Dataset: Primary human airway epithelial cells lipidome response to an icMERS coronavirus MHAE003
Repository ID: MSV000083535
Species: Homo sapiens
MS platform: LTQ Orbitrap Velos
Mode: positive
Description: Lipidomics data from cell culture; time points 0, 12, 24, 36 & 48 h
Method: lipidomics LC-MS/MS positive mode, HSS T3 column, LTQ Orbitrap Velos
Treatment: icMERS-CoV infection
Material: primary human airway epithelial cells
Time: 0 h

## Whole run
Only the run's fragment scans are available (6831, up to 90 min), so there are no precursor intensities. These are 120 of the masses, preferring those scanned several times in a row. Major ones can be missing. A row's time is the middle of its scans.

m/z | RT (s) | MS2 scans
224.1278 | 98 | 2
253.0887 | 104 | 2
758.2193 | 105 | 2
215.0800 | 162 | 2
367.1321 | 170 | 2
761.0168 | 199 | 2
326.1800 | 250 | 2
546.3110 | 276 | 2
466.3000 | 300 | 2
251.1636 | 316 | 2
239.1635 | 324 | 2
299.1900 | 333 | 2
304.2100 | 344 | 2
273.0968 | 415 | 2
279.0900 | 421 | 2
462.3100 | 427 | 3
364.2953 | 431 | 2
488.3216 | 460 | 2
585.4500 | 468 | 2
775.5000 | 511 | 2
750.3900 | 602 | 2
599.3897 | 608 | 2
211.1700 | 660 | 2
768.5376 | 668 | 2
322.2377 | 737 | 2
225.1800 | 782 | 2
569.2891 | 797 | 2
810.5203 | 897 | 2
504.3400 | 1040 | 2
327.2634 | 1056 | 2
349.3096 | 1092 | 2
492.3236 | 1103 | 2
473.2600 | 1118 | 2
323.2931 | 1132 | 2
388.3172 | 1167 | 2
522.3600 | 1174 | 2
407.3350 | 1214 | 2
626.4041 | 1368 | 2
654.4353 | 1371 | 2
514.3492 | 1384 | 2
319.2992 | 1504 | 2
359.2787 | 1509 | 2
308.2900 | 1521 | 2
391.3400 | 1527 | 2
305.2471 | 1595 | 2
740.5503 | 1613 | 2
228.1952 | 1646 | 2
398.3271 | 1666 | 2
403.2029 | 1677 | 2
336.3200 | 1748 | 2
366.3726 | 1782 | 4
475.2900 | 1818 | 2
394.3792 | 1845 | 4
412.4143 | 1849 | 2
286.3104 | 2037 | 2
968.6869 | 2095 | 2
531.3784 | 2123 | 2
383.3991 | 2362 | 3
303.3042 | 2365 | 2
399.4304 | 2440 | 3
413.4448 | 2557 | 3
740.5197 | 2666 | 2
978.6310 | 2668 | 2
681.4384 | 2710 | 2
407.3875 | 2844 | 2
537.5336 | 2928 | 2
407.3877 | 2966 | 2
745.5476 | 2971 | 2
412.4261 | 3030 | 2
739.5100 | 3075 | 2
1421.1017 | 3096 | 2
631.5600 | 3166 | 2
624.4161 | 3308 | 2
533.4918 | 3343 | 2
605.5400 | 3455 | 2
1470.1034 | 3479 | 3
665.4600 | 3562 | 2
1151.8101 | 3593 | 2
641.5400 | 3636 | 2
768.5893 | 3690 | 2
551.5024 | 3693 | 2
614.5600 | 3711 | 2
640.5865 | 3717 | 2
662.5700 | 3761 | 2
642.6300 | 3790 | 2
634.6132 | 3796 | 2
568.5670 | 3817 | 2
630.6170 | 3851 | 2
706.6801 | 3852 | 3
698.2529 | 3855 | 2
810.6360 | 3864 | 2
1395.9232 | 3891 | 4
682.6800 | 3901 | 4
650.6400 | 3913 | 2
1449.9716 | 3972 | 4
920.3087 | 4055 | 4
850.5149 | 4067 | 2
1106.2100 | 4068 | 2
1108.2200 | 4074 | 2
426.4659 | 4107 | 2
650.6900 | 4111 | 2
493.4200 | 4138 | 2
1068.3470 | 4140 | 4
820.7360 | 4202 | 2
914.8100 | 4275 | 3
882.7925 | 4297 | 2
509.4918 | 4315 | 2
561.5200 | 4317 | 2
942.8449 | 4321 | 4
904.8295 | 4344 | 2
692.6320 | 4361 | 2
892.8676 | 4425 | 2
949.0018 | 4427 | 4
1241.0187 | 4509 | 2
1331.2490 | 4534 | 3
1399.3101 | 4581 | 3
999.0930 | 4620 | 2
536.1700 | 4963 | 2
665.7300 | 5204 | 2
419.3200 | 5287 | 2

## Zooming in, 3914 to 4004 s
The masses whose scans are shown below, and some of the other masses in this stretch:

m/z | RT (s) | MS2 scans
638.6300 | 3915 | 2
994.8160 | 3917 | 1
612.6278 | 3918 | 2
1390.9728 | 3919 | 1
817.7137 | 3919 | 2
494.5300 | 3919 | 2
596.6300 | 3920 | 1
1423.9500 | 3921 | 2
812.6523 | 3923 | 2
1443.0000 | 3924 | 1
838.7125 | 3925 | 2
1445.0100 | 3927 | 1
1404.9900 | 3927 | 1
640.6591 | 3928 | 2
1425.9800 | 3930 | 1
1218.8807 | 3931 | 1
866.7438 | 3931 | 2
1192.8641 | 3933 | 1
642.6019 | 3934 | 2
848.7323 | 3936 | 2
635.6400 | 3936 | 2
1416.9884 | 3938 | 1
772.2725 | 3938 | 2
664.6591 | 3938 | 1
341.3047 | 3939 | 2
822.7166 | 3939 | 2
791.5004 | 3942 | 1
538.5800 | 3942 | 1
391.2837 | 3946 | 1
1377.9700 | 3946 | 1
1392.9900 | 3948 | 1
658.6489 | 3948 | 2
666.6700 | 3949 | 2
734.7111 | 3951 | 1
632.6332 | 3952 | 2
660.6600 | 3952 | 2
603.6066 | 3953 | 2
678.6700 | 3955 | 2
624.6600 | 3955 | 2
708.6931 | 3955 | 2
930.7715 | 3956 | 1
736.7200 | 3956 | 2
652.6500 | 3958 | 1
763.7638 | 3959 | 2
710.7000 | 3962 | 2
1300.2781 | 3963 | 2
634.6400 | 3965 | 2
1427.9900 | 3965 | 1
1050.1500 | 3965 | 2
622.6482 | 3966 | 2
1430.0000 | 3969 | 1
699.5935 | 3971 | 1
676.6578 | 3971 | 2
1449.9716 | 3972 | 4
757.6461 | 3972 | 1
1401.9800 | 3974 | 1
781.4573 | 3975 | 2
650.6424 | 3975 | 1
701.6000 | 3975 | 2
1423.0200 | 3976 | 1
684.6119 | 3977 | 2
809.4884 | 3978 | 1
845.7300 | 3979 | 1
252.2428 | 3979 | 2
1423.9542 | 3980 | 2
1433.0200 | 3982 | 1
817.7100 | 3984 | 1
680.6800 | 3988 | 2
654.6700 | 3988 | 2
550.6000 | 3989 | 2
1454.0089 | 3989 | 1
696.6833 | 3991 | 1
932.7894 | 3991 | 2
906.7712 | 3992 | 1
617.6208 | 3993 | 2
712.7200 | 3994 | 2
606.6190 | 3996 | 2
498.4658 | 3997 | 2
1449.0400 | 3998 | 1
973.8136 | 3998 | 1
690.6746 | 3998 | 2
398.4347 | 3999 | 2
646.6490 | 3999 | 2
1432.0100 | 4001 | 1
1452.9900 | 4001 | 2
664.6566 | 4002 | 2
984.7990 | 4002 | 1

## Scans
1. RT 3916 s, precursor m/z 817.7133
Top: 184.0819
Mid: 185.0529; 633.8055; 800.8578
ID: Best ion formula, uncertain: C47H98N2O6P+.

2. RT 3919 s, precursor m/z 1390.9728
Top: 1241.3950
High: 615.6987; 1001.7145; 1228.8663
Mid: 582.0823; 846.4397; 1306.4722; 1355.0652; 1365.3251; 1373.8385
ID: Best ion formula, uncertain: C75H142NO17P2+. Another ion of the same compound would help confirm this. Some main peaks are unassigned, so the spectrum may be mixed.

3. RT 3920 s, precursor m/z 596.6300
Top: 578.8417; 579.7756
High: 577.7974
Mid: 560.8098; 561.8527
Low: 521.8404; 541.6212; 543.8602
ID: Likely inorganic or metal-containing ion. Estimated probability 0.65.

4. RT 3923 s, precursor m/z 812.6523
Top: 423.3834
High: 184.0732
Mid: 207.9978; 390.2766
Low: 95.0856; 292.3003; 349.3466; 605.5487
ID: Composition C47H91NO7P+; not identified further. Estimated probability 0.97. Likely class: Glycerophospholipids.
Peaks:
605.5487 C39H73O4+
423.3834 C27H51O3+
390.2766 C20H41NO4P+
349.3466 C24H45O+
292.3003 C20H38N+
184.0732 C5H15NO4P+
95.0856 C7H11+

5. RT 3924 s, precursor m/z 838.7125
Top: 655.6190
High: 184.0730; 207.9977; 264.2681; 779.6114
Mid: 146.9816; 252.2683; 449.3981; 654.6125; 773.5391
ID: Fragments are those of a hexosylceramide. Mass fits HexCer 18:1;O2/26:1, C50H95NO8, as [M+H]+.
Peaks:
449.3981 C29H53O3+
264.2681 C18H34N+
252.2683 C17H34N+

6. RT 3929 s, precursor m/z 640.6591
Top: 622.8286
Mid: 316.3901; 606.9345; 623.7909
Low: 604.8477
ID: Likely inorganic or metal-containing ion. Estimated probability 0.65.

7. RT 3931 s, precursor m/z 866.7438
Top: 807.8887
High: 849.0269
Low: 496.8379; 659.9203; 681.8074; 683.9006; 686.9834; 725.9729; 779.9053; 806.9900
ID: Best ion formula, uncertain: C52H100NO8+. Another ion of the same compound would help confirm this. Some main peaks are unassigned, so the spectrum may be mixed.

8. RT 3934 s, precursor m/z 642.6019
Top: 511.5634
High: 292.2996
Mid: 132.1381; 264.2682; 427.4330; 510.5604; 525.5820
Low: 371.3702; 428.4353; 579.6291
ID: Best ion formula, uncertain: C39H80NO5+.

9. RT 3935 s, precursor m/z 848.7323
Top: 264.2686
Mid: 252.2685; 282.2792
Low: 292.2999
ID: A weak lead: HexCer 46:2;O2, C52H99NO8, [M+H-H2O]+. Estimated probability 0.55.
Peaks:
292.2999 C20H38N+
282.2792 C18H36NO+
264.2686 C18H34N+
252.2685 C17H34N+

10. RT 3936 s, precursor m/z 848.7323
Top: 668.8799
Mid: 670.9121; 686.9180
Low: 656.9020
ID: Composition C52H98NO7+; not identified further. This scan alone may not settle the call. Some main peaks are unassigned, so the spectrum may be mixed.

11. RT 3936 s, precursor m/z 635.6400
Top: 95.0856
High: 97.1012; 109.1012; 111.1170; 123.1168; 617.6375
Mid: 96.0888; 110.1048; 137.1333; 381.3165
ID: Small ions: 123.1168 C9H15+, 111.1170 C8H15+, 109.1012 C8H13+, 97.1012 C7H13+, 95.0856 C7H11+. No confident formula. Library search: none.

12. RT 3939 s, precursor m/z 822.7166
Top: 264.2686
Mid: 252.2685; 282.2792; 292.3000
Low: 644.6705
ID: A weak lead: HexCer 44:1;O2, C50H97NO8, [M+H-H2O]+. Estimated probability 0.51.
Peaks:
644.6705 C44H86NO+ (C6H10O6 lost)
292.3000 C20H38N+
282.2792 C18H36NO+
264.2686 C18H34N+
252.2685 C17H34N+

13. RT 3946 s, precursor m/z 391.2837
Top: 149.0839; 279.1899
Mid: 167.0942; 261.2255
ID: Best ion formula, uncertain: C24H39O4+. Some main peaks are unassigned, so the spectrum may be mixed.

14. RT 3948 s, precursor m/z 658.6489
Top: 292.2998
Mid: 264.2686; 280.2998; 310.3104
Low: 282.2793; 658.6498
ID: Composition C44H84NO2+; not identified further. Estimated probability 1.00. Likely class: Sphingolipids.
Peaks:
658.6498 C44H84NO2+ precursor
310.3104 C20H40NO+
292.2998 C20H38N+
282.2793 C18H36NO+
280.2998 C19H38N+
264.2686 C18H34N+

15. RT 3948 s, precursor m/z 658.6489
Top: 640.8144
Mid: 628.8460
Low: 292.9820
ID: Composition C44H84NO2+; not identified further. This scan alone may not settle the call. Some main peaks are unassigned, so the spectrum may be mixed.

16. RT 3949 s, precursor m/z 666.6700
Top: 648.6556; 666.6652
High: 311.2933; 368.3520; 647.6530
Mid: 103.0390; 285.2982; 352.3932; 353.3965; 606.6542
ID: Small ions: 103.0390 C4H7O3+. No confident formula. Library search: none.

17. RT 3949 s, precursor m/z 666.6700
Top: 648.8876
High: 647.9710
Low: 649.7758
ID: Likely inorganic or metal-containing ion. Estimated probability 0.65.

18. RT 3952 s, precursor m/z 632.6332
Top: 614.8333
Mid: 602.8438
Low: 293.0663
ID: Composition C42H82NO2+; not identified further. This scan alone may not settle the call. Some main peaks are unassigned, so the spectrum may be mixed.

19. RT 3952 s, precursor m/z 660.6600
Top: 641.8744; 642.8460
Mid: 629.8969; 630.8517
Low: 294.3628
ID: Likely inorganic or metal-containing ion. This scan alone may not settle the call. Estimated probability 0.78.

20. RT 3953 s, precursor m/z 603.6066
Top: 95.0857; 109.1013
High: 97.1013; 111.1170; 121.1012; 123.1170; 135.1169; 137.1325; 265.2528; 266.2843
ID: Formula candidates: C41H79O2+, score 0.86. Assuming C41H79O2+: assigned ions: 265.2528 C18H33O+, 137.1325 C10H17+, 135.1169 C10H15+, 123.1170 C9H15+, 121.1012 C9H13+, 111.1170 C8H15+, 109.1013 C8H13+, 97.1013 C7H13+, 95.0857 C7H11+. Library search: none.

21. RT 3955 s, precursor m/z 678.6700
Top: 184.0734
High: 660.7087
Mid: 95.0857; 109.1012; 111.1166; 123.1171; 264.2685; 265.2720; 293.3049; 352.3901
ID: Small ions: 123.1171 C9H15+, 111.1166 C8H15+, 109.1012 C8H13+, 95.0857 C7H11+. No confident formula. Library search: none.

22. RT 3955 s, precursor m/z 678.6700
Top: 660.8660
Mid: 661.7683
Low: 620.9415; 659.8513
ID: Likely inorganic or metal-containing ion. Estimated probability 0.65.

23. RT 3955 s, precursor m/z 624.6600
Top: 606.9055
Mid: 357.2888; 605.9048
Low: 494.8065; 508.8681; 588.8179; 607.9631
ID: Likely inorganic or metal-containing ion. Estimated probability 0.65.

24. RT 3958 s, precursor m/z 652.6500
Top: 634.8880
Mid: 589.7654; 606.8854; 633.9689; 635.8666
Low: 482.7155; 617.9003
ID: Likely inorganic or metal-containing ion. Estimated probability 0.65.

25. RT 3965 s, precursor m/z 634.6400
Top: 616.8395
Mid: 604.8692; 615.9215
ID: Likely inorganic or metal-containing ion. Estimated probability 0.65.

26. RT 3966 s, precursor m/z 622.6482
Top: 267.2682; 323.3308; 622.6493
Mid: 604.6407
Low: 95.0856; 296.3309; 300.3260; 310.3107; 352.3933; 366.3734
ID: Best ion formula, uncertain: C41H84NO2+. Estimated probability 0.86.
Peaks:
622.6493 C41H84NO2+ precursor
604.6407 C41H82NO+ (H2O lost)
366.3734 C24H48NO+
352.3933 C24H50N+
323.3308 C22H43O+
310.3107 C20H40NO+
300.3260 C19H42NO+
296.3309 C20H42N+
267.2682 C18H35O+
95.0856 C7H11+

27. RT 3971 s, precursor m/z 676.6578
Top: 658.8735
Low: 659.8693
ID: Likely inorganic or metal-containing ion. Estimated probability 0.80.

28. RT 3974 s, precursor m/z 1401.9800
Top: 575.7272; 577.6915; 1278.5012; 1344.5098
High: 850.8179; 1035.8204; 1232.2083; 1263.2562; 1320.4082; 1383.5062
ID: Best ion formula, uncertain: C77H143O17P2+. Another ion of the same compound would help confirm this. Some main peaks are unassigned, so the spectrum may be mixed.

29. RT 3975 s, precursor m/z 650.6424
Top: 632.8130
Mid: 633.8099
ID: Best ion formula, uncertain: C42H84NO3+. This scan alone may not settle the call.

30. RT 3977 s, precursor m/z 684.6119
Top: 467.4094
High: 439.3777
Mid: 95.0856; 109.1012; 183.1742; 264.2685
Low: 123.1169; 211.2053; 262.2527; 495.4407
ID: Composition C41H82NO6+; not identified further. Estimated probability 1.00. Likely class: Glycerolipids.
Peaks:
495.4407 C31H59O4+ (C10H23NO2 lost)
467.4094 C29H55O4+
439.3777 C27H51O4+
264.2685 C18H34N+
262.2527 C18H32N+
211.2053 C14H27O+
183.1742 C12H23O+
123.1169 C9H15+
109.1012 C8H13+
95.0856 C7H11+

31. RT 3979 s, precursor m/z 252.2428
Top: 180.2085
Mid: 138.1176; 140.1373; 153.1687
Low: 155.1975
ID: Composition C15H30N3+; not identified further. This scan alone may not settle the call. Some main peaks are unassigned, so the spectrum may be mixed.

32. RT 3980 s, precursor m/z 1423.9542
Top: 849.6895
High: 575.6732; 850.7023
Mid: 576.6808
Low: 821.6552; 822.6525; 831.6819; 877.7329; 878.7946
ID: Best ion formula, uncertain: C77H142NaO17P2+. This scan alone may not settle the call. Some main peaks are unassigned, so the spectrum may be mixed.

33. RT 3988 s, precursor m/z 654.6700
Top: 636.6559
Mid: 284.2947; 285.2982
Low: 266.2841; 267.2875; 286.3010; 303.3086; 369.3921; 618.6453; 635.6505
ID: Likely inorganic or metal-containing ion. This scan alone may not settle the call. Estimated probability 0.78.

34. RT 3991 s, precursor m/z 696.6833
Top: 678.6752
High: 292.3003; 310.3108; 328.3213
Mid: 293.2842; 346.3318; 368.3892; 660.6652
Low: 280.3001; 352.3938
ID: A weak lead: Cer 44:0;O3, C44H89NO4, [M+H]+. Estimated probability 0.61.
Peaks:
678.6752 C44H88NO3+ (H2O lost)
660.6652 C44H86NO2+ (2 H2O lost)
368.3892 C24H50NO+
352.3938 C24H50N+
346.3318 C20H44NO3+
328.3213 C20H42NO2+
310.3108 C20H40NO+
293.2842 C20H37O+
292.3003 C20H38N+
280.3001 C19H38N+

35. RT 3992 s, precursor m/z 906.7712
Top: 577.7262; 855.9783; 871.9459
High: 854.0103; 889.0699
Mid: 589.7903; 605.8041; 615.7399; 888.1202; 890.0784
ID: Likely siloxane background ion. This scan alone may not settle the call. Estimated probability 0.93.

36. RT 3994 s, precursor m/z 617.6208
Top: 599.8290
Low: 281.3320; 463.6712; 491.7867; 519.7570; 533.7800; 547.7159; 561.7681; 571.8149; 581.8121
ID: Likely inorganic or metal-containing ion. Estimated probability 0.65.

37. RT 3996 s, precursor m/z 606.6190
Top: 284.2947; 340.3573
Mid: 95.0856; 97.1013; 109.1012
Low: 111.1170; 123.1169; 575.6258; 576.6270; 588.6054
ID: Best ion formula, uncertain: C40H80NO2+. Estimated probability 0.80.
Possible structures for C40H79NO2 [M+H]+ (probability):
N-octadecanoyldocosanamide, CCCCCCCCCCCCCCCCCCCCCC(=O)NC(=O)CCCCCCCCCCCCCCCCC: 0.14
N-[(E,2S,3R)-3-hydroxyoctadec-4-en-2-yl]docosanamide, CCCCCCCCCCCCCC=CC(O)C(C)NC(=O)CCCCCCCCCCCCCCCCCCCCC: 0.06
CCCCCCCCCCCCCC=CCC(CO)NC(=O)CCCCCCCCCCCCCCCCCCCCC (in silico): 0.03
none of these: 0.77
Peaks:
588.6054 C40H78NO+ (H2O lost)
340.3573 C22H46NO+
284.2947 C18H38NO+
123.1169 C9H15+
111.1170 C8H15+
109.1012 C8H13+
97.1013 C7H13+
95.0856 C7H11+

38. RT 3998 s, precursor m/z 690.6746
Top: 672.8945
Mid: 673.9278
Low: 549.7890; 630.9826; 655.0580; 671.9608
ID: Likely inorganic or metal-containing ion. Estimated probability 0.65.

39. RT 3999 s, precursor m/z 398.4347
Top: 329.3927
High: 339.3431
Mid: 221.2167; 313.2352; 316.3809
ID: Best ion formula, uncertain: C26H56NO+. Some main peaks are unassigned, so the spectrum may be mixed.

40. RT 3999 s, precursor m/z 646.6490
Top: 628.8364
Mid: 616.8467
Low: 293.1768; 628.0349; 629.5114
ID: Best ion formula, uncertain: C43H84NO2+. This scan alone may not settle the call. Some main peaks are unassigned, so the spectrum may be mixed.

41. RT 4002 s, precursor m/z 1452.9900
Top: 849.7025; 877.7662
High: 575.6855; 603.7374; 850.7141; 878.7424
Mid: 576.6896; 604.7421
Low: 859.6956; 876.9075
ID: Best ion formula, uncertain: C79H146NaO17P2+. What was isolated is the M+1 isotope of that ion.

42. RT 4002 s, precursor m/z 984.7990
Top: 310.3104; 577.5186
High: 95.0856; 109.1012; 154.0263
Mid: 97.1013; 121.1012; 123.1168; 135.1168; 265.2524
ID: Likely formula C57H110NO9P ([M+H]+, ion C57H111NO9P+). Estimated probability 0.74.
Possible structures for C57H110NO9P [M+H]+ (probability):
CCCCCCCCC=CCCCCCCCC(=O)OC(COC(=O)CCCCCCCCCCCCCCC)COP(=O)(O)OCCNC(=O)CCCCCCCCCCCCCCCCC: 0.19
CCCCCCCCC=CCCCCCCCC(=O)OCC(COP(=O)(O)OCCNC(=O)CCCCCCCCCCCCCCCCC)OC(=O)CCCCCCCCCCCCCCC: 0.09
none of these: 0.72
Peaks:
577.5186 C37H69O4+
310.3104 C20H40NO+
265.2524 C18H33O+
154.0263 C3H9NO4P+
135.1168 C10H15+
123.1168 C9H15+
121.1012 C9H13+
109.1012 C8H13+
97.1013 C7H13+
95.0856 C7H11+

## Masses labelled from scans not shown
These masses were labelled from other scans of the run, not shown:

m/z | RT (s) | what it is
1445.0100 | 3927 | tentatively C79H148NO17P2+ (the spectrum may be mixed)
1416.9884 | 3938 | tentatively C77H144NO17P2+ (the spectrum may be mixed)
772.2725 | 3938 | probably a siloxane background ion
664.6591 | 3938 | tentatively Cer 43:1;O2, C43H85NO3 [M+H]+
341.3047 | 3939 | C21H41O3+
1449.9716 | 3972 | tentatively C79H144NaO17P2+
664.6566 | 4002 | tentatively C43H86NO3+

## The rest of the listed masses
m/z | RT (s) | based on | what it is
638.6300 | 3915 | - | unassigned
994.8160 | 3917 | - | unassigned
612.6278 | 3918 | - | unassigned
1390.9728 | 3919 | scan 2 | tentatively C75H142NO17P2+ (the spectrum may be mixed)
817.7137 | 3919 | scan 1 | tentatively C47H98N2O6P+
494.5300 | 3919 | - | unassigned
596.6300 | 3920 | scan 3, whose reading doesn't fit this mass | unassigned
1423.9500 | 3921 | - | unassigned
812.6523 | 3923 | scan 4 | C47H91NO7P+
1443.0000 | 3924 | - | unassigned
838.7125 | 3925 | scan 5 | HexCer 18:1;O2/26:1, C50H95NO8 [M+H]+
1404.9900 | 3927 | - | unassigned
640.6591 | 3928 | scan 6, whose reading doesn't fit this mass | unassigned
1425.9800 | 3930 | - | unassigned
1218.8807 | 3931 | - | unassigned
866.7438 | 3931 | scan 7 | tentatively C52H100NO8+ (the spectrum may be mixed)
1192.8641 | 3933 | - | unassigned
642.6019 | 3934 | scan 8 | tentatively C39H80NO5+
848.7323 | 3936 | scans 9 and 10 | tentatively HexCer 46:2;O2, C52H99NO8 [M+H-H2O]+
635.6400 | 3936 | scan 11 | unassigned
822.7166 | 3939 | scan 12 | tentatively HexCer 44:1;O2, C50H97NO8 [M+H-H2O]+
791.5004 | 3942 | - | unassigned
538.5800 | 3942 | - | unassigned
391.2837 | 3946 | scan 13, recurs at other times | tentatively C24H39O4+ (the spectrum may be mixed) (perhaps background, or a peak's tail)
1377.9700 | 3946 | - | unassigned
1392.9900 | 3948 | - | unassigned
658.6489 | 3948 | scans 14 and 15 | C44H84NO2+
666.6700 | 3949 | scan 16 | unassigned
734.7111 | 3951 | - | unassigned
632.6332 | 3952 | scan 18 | probably C42H82NO2+ (the spectrum may be mixed)
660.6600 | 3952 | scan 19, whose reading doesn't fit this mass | unassigned
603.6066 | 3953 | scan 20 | unassigned
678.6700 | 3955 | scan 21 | unassigned
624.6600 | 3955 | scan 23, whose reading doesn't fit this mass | unassigned
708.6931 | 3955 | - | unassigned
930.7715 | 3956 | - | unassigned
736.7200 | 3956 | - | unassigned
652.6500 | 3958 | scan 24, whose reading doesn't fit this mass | unassigned
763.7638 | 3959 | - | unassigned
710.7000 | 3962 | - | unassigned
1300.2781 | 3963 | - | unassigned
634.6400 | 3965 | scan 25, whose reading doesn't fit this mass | unassigned
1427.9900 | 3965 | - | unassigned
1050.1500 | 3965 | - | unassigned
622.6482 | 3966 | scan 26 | tentatively C41H84NO2+
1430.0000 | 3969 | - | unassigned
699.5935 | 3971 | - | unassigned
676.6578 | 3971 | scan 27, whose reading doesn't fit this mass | unassigned
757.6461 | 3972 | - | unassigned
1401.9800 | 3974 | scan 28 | tentatively C77H143O17P2+ (the spectrum may be mixed)
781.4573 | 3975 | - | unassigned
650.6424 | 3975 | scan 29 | tentatively C42H84NO3+
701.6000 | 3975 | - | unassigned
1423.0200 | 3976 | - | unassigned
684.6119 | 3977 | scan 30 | C41H82NO6+
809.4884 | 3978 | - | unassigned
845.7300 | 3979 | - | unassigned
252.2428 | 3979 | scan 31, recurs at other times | probably C15H30N3+ (the spectrum may be mixed) (perhaps background, or a peak's tail)
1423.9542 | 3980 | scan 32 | tentatively C77H142NaO17P2+ (the spectrum may be mixed)
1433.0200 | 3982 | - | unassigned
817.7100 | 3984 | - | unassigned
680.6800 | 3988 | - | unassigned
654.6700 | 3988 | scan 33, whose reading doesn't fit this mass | unassigned
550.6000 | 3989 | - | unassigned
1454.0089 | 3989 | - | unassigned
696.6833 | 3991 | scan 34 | tentatively Cer 44:0;O3, C44H89NO4 [M+H]+
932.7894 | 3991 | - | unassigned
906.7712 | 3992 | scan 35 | probably a siloxane background ion
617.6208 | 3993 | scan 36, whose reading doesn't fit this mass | unassigned
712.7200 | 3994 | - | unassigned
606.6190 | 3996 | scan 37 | tentatively C40H80NO2+
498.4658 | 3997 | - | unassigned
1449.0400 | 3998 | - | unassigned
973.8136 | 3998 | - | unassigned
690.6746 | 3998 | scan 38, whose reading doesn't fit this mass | unassigned
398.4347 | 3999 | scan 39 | tentatively C26H56NO+ (the spectrum may be mixed)
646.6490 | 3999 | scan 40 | tentatively C43H84NO2+ (the spectrum may be mixed)
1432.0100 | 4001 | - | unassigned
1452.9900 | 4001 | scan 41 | perhaps an isotope peak of C79H146NaO17P2+
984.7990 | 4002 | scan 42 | probably C57H110NO9P [M+H]+